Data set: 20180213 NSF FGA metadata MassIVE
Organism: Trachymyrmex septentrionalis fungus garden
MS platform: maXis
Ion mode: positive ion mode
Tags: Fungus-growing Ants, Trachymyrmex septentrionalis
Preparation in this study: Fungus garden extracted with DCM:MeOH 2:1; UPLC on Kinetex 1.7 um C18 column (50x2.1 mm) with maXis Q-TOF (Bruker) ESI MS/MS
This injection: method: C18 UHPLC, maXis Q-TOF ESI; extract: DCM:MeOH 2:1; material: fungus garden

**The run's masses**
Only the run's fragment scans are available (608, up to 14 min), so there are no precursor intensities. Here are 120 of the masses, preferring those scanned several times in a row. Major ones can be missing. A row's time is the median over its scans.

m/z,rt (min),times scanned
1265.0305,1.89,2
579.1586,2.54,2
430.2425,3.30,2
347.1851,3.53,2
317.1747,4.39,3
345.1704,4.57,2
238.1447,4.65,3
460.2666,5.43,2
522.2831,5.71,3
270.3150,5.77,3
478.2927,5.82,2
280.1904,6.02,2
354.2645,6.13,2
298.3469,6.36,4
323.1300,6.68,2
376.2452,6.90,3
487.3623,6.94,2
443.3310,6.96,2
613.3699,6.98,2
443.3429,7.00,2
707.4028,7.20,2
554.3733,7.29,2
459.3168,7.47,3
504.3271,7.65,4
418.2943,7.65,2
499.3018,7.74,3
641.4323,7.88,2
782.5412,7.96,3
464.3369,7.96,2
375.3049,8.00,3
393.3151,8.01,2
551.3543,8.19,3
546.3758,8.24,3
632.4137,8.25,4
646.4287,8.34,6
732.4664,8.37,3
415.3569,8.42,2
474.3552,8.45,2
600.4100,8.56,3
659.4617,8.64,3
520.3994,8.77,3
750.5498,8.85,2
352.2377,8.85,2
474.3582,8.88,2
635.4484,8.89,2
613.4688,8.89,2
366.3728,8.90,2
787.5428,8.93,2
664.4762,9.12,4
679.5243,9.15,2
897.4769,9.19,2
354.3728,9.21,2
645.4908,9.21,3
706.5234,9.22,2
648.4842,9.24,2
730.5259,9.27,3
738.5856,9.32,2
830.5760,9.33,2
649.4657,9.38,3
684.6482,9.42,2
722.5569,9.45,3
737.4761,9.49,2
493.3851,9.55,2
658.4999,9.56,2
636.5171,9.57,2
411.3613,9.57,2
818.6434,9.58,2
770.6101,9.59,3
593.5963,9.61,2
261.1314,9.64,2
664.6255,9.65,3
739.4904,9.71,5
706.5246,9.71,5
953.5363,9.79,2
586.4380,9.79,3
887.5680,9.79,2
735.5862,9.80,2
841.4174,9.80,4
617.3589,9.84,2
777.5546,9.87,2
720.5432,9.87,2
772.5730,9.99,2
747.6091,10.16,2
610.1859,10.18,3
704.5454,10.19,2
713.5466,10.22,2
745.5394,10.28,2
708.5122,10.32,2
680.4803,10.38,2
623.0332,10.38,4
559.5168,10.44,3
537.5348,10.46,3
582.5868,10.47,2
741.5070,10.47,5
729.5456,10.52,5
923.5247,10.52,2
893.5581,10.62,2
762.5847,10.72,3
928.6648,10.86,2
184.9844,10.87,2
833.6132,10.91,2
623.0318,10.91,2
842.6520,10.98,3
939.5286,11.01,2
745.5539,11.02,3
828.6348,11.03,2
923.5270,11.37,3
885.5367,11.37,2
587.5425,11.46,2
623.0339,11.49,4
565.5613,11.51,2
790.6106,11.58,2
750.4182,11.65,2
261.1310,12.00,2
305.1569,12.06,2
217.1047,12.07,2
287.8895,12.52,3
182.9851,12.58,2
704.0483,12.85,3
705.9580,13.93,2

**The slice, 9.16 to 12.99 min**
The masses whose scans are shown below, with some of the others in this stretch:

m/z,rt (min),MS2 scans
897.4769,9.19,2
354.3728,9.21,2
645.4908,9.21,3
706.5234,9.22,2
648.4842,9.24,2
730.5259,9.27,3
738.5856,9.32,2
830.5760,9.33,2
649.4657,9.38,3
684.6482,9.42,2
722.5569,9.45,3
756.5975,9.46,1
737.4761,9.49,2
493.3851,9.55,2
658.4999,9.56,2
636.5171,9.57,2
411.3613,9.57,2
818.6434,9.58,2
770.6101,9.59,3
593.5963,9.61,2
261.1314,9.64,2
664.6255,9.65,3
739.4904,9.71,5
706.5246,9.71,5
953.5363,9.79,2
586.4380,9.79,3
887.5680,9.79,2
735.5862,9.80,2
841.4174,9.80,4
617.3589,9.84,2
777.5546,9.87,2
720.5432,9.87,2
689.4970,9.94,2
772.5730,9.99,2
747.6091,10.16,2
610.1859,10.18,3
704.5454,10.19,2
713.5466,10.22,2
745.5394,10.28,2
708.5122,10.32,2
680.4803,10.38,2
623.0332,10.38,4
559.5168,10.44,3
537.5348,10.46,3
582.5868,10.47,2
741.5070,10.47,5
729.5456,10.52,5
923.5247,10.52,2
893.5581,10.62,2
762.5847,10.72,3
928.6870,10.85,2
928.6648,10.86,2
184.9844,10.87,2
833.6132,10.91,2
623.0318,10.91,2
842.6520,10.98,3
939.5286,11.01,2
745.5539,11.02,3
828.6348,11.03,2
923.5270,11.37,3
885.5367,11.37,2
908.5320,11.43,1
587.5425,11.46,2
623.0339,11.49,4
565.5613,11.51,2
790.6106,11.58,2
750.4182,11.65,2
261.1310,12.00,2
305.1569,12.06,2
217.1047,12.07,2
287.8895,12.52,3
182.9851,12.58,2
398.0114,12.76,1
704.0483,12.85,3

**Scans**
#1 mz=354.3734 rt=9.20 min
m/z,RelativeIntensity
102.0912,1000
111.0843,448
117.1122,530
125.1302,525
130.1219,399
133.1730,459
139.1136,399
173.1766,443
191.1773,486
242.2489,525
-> Low-mass fragments fit 117.1122 C4H13N4+.

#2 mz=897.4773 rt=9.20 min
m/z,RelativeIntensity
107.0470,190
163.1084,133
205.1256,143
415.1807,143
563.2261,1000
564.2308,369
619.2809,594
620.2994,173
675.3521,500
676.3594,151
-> Ion formula probably C53H69O12+. Estimated probability 0.57.
Chance of each structure for C53H68O12 [M+H]+: CC(C)(C)c1cc(CCC(=O)OCC(COC(=O)CCc2ccc(O)cc2)(COC(=O)CCc2ccc(O)cc2)COC(=O)CCc2cc(C(C)(C)C)c(O)c(C(C)(C)C)c2)ccc1O (in silico): 14%; none of these: 86%
Fragment ions: 675.3521 = C40H51O9+; 563.2261 = C32H35O9+; 415.1807 = C16H31O12+

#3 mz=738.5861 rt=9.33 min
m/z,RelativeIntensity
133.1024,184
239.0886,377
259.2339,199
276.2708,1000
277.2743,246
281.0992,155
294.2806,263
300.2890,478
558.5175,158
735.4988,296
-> The ion is C43H80NO8+.

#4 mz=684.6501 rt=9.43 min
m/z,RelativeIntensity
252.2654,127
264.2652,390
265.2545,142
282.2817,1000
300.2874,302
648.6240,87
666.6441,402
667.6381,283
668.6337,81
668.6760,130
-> The ion is C42H86NO5+. A better scan would help confirm this.

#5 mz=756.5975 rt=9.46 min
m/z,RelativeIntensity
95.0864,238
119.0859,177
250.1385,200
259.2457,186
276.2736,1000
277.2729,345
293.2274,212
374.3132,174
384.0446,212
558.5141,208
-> Ion formula probably C43H82NO9+.

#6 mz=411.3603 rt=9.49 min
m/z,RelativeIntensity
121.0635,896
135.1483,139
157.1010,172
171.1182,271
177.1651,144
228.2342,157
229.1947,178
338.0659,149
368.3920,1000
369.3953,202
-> Ion formula probably C29H47O+. A better scan would help confirm this. Much of the strong signal is not assigned to this ion.

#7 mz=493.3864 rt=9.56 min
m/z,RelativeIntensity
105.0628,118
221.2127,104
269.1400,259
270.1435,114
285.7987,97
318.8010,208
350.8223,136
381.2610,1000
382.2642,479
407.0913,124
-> Ion formula probably C28H54NaO5+. A better scan would help confirm this.

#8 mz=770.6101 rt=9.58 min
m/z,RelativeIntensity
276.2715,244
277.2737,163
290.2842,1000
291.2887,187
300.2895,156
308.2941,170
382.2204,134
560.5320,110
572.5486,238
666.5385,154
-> Likely the lipid HexCer 38:2;O3 (C44H83NO9, [M+H]+). Estimated probability 0.75.
Fragment ions: 666.5385 = C43H72NO4+; 382.2204 = C20H32NO6+; 308.2941 = C20H38NO+; 300.2895 = C18H38NO2+; 290.2842 = C20H36N+

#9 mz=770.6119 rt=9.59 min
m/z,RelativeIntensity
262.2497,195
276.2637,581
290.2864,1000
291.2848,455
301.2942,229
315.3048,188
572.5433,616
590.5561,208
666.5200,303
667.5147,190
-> Ion formula probably C44H84NO9+. A better scan would help confirm this.

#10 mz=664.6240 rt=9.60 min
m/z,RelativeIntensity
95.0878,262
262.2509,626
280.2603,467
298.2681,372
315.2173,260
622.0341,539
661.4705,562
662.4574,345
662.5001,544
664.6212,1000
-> Ion formula probably C42H82NO4+. Much of the strong signal is not assigned to this ion.

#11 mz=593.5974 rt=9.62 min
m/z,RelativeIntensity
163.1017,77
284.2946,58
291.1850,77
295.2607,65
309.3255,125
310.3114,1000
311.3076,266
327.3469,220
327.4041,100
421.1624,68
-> Ion formula probably C38H77N2O2+. Estimated probability 0.83.
Chance of each structure for C38H76N2O2 [M+H]+: CCCCCCCCCCCCCCCCCC(=O)NCCNC(=O)CCCCCCCCCCCCCCCCC: 44%; CC(C)CCCCCCCCCCCCCCC(=O)NCCNC(=O)CCCCCCCCCCCCCCC(C)C: 7%; none of these: 49%
Fragment ions: 311.3076 = C19H39N2O+; 310.3114 = C20H40NO+; 309.3255 = C20H41N2+; 295.2607 = C19H35O2+; 284.2946 = C18H38NO+

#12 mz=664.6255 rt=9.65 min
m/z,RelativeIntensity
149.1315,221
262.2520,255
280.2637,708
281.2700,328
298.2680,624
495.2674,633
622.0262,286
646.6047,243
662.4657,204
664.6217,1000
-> Ion formula probably C42H82NO4+. Much of the strong signal is not assigned to this ion.

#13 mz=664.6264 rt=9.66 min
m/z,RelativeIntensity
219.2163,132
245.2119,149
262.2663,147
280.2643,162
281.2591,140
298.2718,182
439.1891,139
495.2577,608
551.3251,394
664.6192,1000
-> Ion formula probably C42H82NO4+. A better scan would help confirm this.

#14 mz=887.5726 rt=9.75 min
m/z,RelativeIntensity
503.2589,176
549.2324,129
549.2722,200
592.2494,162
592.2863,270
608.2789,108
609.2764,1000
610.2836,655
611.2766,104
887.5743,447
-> Ion formula probably C55H75N4O6+. A better scan would help confirm this.

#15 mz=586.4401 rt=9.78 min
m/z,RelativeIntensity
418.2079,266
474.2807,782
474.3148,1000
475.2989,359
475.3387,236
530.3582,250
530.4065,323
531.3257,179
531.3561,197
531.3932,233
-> Ion formula probably C36H61NO3P+. A better scan would help confirm this. Much of the strong signal is not assigned to this ion.

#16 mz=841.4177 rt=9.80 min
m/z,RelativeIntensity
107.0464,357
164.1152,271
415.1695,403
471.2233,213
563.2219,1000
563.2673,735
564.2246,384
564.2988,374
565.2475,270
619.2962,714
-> Ion formula probably C49H61O12+. A better scan would help confirm this. Estimated probability 0.75.
Chance of each structure for C49H60O12 [M+H]+: CC(C)(C)c1cc(CCC(=O)OCC(COC(=O)CCc2ccc(O)cc2)(COC(=O)CCc2ccc(O)cc2)COC(=O)CCc2ccc(O)cc2)cc(C(C)(C)C)c1O: 23%; none of these: 77%
Fragment ions: 563.2673 = C33H39O8+; 563.2219 = C32H35O9+; 471.2233 = C23H35O10+; 415.1695 = C30H23O2+

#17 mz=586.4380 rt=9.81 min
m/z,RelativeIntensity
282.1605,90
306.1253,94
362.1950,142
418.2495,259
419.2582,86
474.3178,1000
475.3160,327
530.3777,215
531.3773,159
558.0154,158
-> Ion formula probably C36H61NO3P+. A better scan would help confirm this.

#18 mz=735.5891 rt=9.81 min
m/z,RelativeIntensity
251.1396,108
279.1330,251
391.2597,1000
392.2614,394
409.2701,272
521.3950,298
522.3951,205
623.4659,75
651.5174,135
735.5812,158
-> Ion formula probably C43H79N2O7+. Estimated probability 0.59.
Fragment ions: 735.5812 = precursor; 651.5174 = C39H71O7+ loss of C4H8N2; 623.4659 = C35H63N2O7+; 521.3950 = C30H53N2O5+; 409.2701 = C22H37N2O5+; 279.1330 = C14H19N2O4+; 251.1396 = C13H19N2O3+

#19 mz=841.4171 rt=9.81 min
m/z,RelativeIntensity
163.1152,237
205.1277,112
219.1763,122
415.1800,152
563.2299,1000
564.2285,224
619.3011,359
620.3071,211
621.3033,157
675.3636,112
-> Ion formula probably C49H61O12+. A better scan would help confirm this. Estimated probability 0.75.
Chance of each structure for C49H60O12 [M+H]+: CC(C)(C)c1cc(CCC(=O)OCC(COC(=O)CCc2ccc(O)cc2)(COC(=O)CCc2ccc(O)cc2)COC(=O)CCc2ccc(O)cc2)cc(C(C)(C)C)c1O: 23%; none of these: 77%
Fragment ions: 675.3636 = C44H51O6+; 621.3033 = C36H45O9+; 619.3011 = C40H43O6+; 563.2299 = C32H35O9+; 415.1800 = C16H31O12+

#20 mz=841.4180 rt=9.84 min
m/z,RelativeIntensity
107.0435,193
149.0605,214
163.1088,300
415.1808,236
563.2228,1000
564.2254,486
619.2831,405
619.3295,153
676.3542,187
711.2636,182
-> Ion formula probably C49H61O12+. A better scan would help confirm this. Estimated probability 0.75.
Chance of each structure for C49H60O12 [M+H]+: CC(C)(C)c1cc(CCC(=O)OCC(COC(=O)CCc2ccc(O)cc2)(COC(=O)CCc2ccc(O)cc2)COC(=O)CCc2ccc(O)cc2)cc(C(C)(C)C)c1O: 23%; none of these: 77%
Fragment ions: 619.3295 = C37H47O8+; 563.2228 = C32H35O9+; 415.1808 = C16H31O12+; 149.0605 = C9H9O2+

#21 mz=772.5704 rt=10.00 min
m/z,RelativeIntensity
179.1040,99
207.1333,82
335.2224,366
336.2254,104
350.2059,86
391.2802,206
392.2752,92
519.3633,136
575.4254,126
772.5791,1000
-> No confident match or formula.

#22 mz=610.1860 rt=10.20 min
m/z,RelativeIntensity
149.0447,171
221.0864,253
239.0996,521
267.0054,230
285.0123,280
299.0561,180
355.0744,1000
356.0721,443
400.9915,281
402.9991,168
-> Likely siloxane background ion. A better scan would help confirm this. Estimated probability 0.93.

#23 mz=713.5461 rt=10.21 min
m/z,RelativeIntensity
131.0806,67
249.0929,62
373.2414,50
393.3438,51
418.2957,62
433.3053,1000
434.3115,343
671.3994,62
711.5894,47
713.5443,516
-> Ion formula probably C46H74NaO4+. Estimated probability 0.63. Class: Steroids and steroid derivatives.
Fragment ions: 713.5443 = precursor; 433.3053 = C28H42NaO2+

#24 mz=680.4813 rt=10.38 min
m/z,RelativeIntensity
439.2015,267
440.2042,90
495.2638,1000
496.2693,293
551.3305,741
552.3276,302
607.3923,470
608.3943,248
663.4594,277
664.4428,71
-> [M+NH4]+ of C42H63O4P, probably Tris(2,4-di-tert-butylphenyl)phosphate, CC(C)(C)c1ccc(OP(=O)(Oc2ccc(C(C)(C)C)cc2C(C)(C)C)Oc2ccc(C(C)(C)C)cc2C(C)(C)C)c(C(C)(C)C)c1. Estimated probability 0.78. Class: Organic phosphoric acids and derivatives.
Chance of each structure for C42H63O4P [M+NH4]+: Tris(2,4-di-tert-butylphenyl)phosphate, CC(C)(C)c1ccc(OP(=O)(Oc2ccc(C(C)(C)C)cc2C(C)(C)C)Oc2ccc(C(C)(C)C)cc2C(C)(C)C)c(C(C)(C)C)c1: 78%; none of these: 22%
Fragment ions: 664.4428 = C41H63NO4P+ loss of CH4; 607.3923 = C38H56O4P+ loss of C4H11N; 551.3305 = C34H48O4P+; 495.2638 = C30H40O4P+; 439.2015 = C26H32O4P+

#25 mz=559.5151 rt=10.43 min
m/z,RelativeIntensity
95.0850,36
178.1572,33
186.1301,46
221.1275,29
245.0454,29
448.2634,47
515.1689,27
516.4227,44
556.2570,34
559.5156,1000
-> The ion is C34H68N2NaO2+. Another ion of the same compound would help confirm this.

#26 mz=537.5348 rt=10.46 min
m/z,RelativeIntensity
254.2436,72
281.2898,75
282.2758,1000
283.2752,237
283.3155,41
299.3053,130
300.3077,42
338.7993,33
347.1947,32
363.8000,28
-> The ion is C34H69N2O2+. A better scan would help confirm this. Much of the strong signal is not assigned to this ion.

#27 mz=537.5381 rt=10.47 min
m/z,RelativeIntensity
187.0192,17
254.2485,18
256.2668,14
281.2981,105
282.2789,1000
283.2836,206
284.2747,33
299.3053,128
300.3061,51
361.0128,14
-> Likely formula C34H68N2O2 ([M+H]+, ion C34H69N2O2+). A better scan would help confirm this. Estimated probability 0.93.
Chance of each structure for C34H68N2O2 [M+H]+: N-[2-(hexadecanoylamino)ethyl]hexadecanamide, CCCCCCCCCCCCCCCC(=O)NCCNC(=O)CCCCCCCCCCCCCCC: 45%; none of these: 55%
Fragment ions: 299.3053 = C18H39N2O+; 282.2789 = C18H36NO+

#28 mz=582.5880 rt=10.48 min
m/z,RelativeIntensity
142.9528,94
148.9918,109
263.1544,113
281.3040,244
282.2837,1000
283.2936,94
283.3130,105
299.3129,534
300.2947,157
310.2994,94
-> Ion formula probably C36H76N3O2+. A better scan would help confirm this. Much of the strong signal is not assigned to this ion.

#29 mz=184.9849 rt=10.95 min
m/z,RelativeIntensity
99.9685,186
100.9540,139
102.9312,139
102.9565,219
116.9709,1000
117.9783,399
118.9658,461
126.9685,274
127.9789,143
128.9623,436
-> Likely inorganic or metal-containing ion. Estimated probability 0.80.

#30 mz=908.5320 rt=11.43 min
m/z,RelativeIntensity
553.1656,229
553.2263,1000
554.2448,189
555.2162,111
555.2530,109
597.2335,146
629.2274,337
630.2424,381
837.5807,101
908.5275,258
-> Ion formula probably C55H72N4NaO6+. The selected precursor is its M+1 isotope peak. Estimated probability 0.64.

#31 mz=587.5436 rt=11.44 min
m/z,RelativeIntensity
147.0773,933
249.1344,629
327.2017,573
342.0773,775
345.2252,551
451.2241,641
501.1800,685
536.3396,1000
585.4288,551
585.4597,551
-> The ion is C36H72N2NaO2+. Another ion of the same compound would help confirm this.

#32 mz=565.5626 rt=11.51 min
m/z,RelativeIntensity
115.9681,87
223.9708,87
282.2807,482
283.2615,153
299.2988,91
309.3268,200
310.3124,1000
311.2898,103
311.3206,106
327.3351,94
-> Likely N-[2-(hexadecanoylamino)ethyl]octadecanamide, CCCCCCCCCCCCCCCCCC(=O)NCCNC(=O)CCCCCCCCCCCCCCC or a close isomer (C36H72N2O2, [M+H]+). Estimated probability 0.74. Class: Fatty Acyls. A better scan would help confirm this.
Fragment ions: 327.3351 = C20H43N2O+; 310.3124 = C20H40NO+; 309.3268 = C20H41N2+; 283.2615 = C18H35O2+; 282.2807 = C18H36NO+

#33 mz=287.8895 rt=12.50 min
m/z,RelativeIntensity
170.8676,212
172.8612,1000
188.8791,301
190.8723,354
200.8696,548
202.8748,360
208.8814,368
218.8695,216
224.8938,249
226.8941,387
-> Ion formula probably C4H5Cl2KNO5S+. A better scan would help confirm this. Much of the strong signal is not assigned to this ion.

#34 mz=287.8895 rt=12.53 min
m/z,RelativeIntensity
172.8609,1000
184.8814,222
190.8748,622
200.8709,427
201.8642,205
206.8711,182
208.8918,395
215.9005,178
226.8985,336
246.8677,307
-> Ion formula probably C4H5Cl2KNO5S+. A better scan would help confirm this. Much of the strong signal is not assigned to this ion.

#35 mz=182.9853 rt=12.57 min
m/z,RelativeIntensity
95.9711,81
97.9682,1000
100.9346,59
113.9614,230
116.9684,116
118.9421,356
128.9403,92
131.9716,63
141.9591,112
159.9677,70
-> Likely inorganic or metal-containing ion. Estimated probability 0.80.

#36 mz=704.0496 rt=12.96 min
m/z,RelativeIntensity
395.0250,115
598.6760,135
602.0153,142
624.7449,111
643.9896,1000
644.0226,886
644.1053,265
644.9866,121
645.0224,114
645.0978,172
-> Formula candidates: C18H21F3N3O23+ 0.99. If right, neutral C18H20F3N3O23, [M+H]+.

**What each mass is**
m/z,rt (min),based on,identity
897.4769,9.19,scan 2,tentatively C53H69O12+
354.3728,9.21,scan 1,no label
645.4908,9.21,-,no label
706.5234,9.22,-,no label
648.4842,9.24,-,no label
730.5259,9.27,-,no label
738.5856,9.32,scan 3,probably C43H80NO8+
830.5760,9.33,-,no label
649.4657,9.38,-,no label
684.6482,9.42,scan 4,probably C42H86NO5+
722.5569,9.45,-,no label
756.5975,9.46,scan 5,tentatively C43H82NO9+
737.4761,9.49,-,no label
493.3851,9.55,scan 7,tentatively C28H54NaO5+
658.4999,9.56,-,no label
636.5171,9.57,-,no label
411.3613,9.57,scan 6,tentatively C29H47O+ (the spectrum may be mixed)
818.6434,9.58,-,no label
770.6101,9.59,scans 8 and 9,"likely HexCer 38:2;O3, C44H83NO9 [M+H]+"
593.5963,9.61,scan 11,tentatively C38H77N2O2+
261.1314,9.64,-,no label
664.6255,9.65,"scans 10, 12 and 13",tentatively C42H82NO4+ (the spectrum may be mixed)
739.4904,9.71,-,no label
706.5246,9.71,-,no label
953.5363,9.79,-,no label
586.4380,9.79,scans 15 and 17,tentatively C36H61NO3P+ (the spectrum may be mixed)
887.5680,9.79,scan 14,tentatively C55H75N4O6+
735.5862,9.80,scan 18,tentatively C43H79N2O7+
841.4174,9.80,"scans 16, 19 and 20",tentatively C49H61O12+
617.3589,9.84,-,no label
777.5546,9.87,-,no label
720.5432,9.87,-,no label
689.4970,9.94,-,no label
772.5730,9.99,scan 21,no label
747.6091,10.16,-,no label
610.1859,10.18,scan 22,probably a siloxane background ion
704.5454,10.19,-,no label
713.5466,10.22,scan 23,tentatively C46H74NaO4+
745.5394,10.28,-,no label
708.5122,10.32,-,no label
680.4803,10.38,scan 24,"likely Tris(2,4-di-tert-butylphenyl)phosphate, C42H63O4P [M+NH4]+, usually a lab contaminant"
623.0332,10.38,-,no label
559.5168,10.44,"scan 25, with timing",probably [M+Na]+ of the molecule that gives 537.5348 (C34H68N2O2)
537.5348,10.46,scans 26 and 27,probably C34H68N2O2 [M+H]+
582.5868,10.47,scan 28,tentatively C36H76N3O2+ (the spectrum may be mixed)
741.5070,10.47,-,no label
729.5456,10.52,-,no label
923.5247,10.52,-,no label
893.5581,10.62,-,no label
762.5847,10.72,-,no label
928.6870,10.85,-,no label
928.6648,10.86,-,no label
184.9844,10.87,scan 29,probably an inorganic or metal-containing ion
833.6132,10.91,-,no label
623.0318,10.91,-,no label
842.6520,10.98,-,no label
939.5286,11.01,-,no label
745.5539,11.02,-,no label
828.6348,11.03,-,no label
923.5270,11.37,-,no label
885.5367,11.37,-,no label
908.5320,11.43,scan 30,perhaps an isotope peak of C55H72N4NaO6+
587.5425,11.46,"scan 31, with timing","probably [M+Na]+ of the molecule that gives 565.5613 (likely N-[2-(hexadecanoylamino)ethyl]octadecanamide or an isomer), usually a lab contaminant"
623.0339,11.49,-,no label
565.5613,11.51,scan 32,"likely N-[2-(hexadecanoylamino)ethyl]octadecanamide or an isomer, C36H72N2O2 [M+H]+, usually a lab contaminant"
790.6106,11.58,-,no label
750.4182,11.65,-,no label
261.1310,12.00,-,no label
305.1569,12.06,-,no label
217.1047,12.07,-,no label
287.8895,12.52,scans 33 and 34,tentatively C4H5Cl2KNO5S+ (the spectrum may be mixed)
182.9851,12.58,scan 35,probably an inorganic or metal-containing ion
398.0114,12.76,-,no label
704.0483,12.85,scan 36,no label

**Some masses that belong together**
- At 10.46 min, 2 masses probably come from one molecule, C34H68N2O2: 537.5348 [M+H]+ and 559.5168 [M+Na]+.
- At 11.51 min, 2 masses probably come from one molecule, likely N-[2-(hexadecanoylamino)ethyl]octadecanamide or an isomer (C36H72N2O2), usually a lab contaminant: 565.5613 [M+H]+ and 587.5425 [M+Na]+.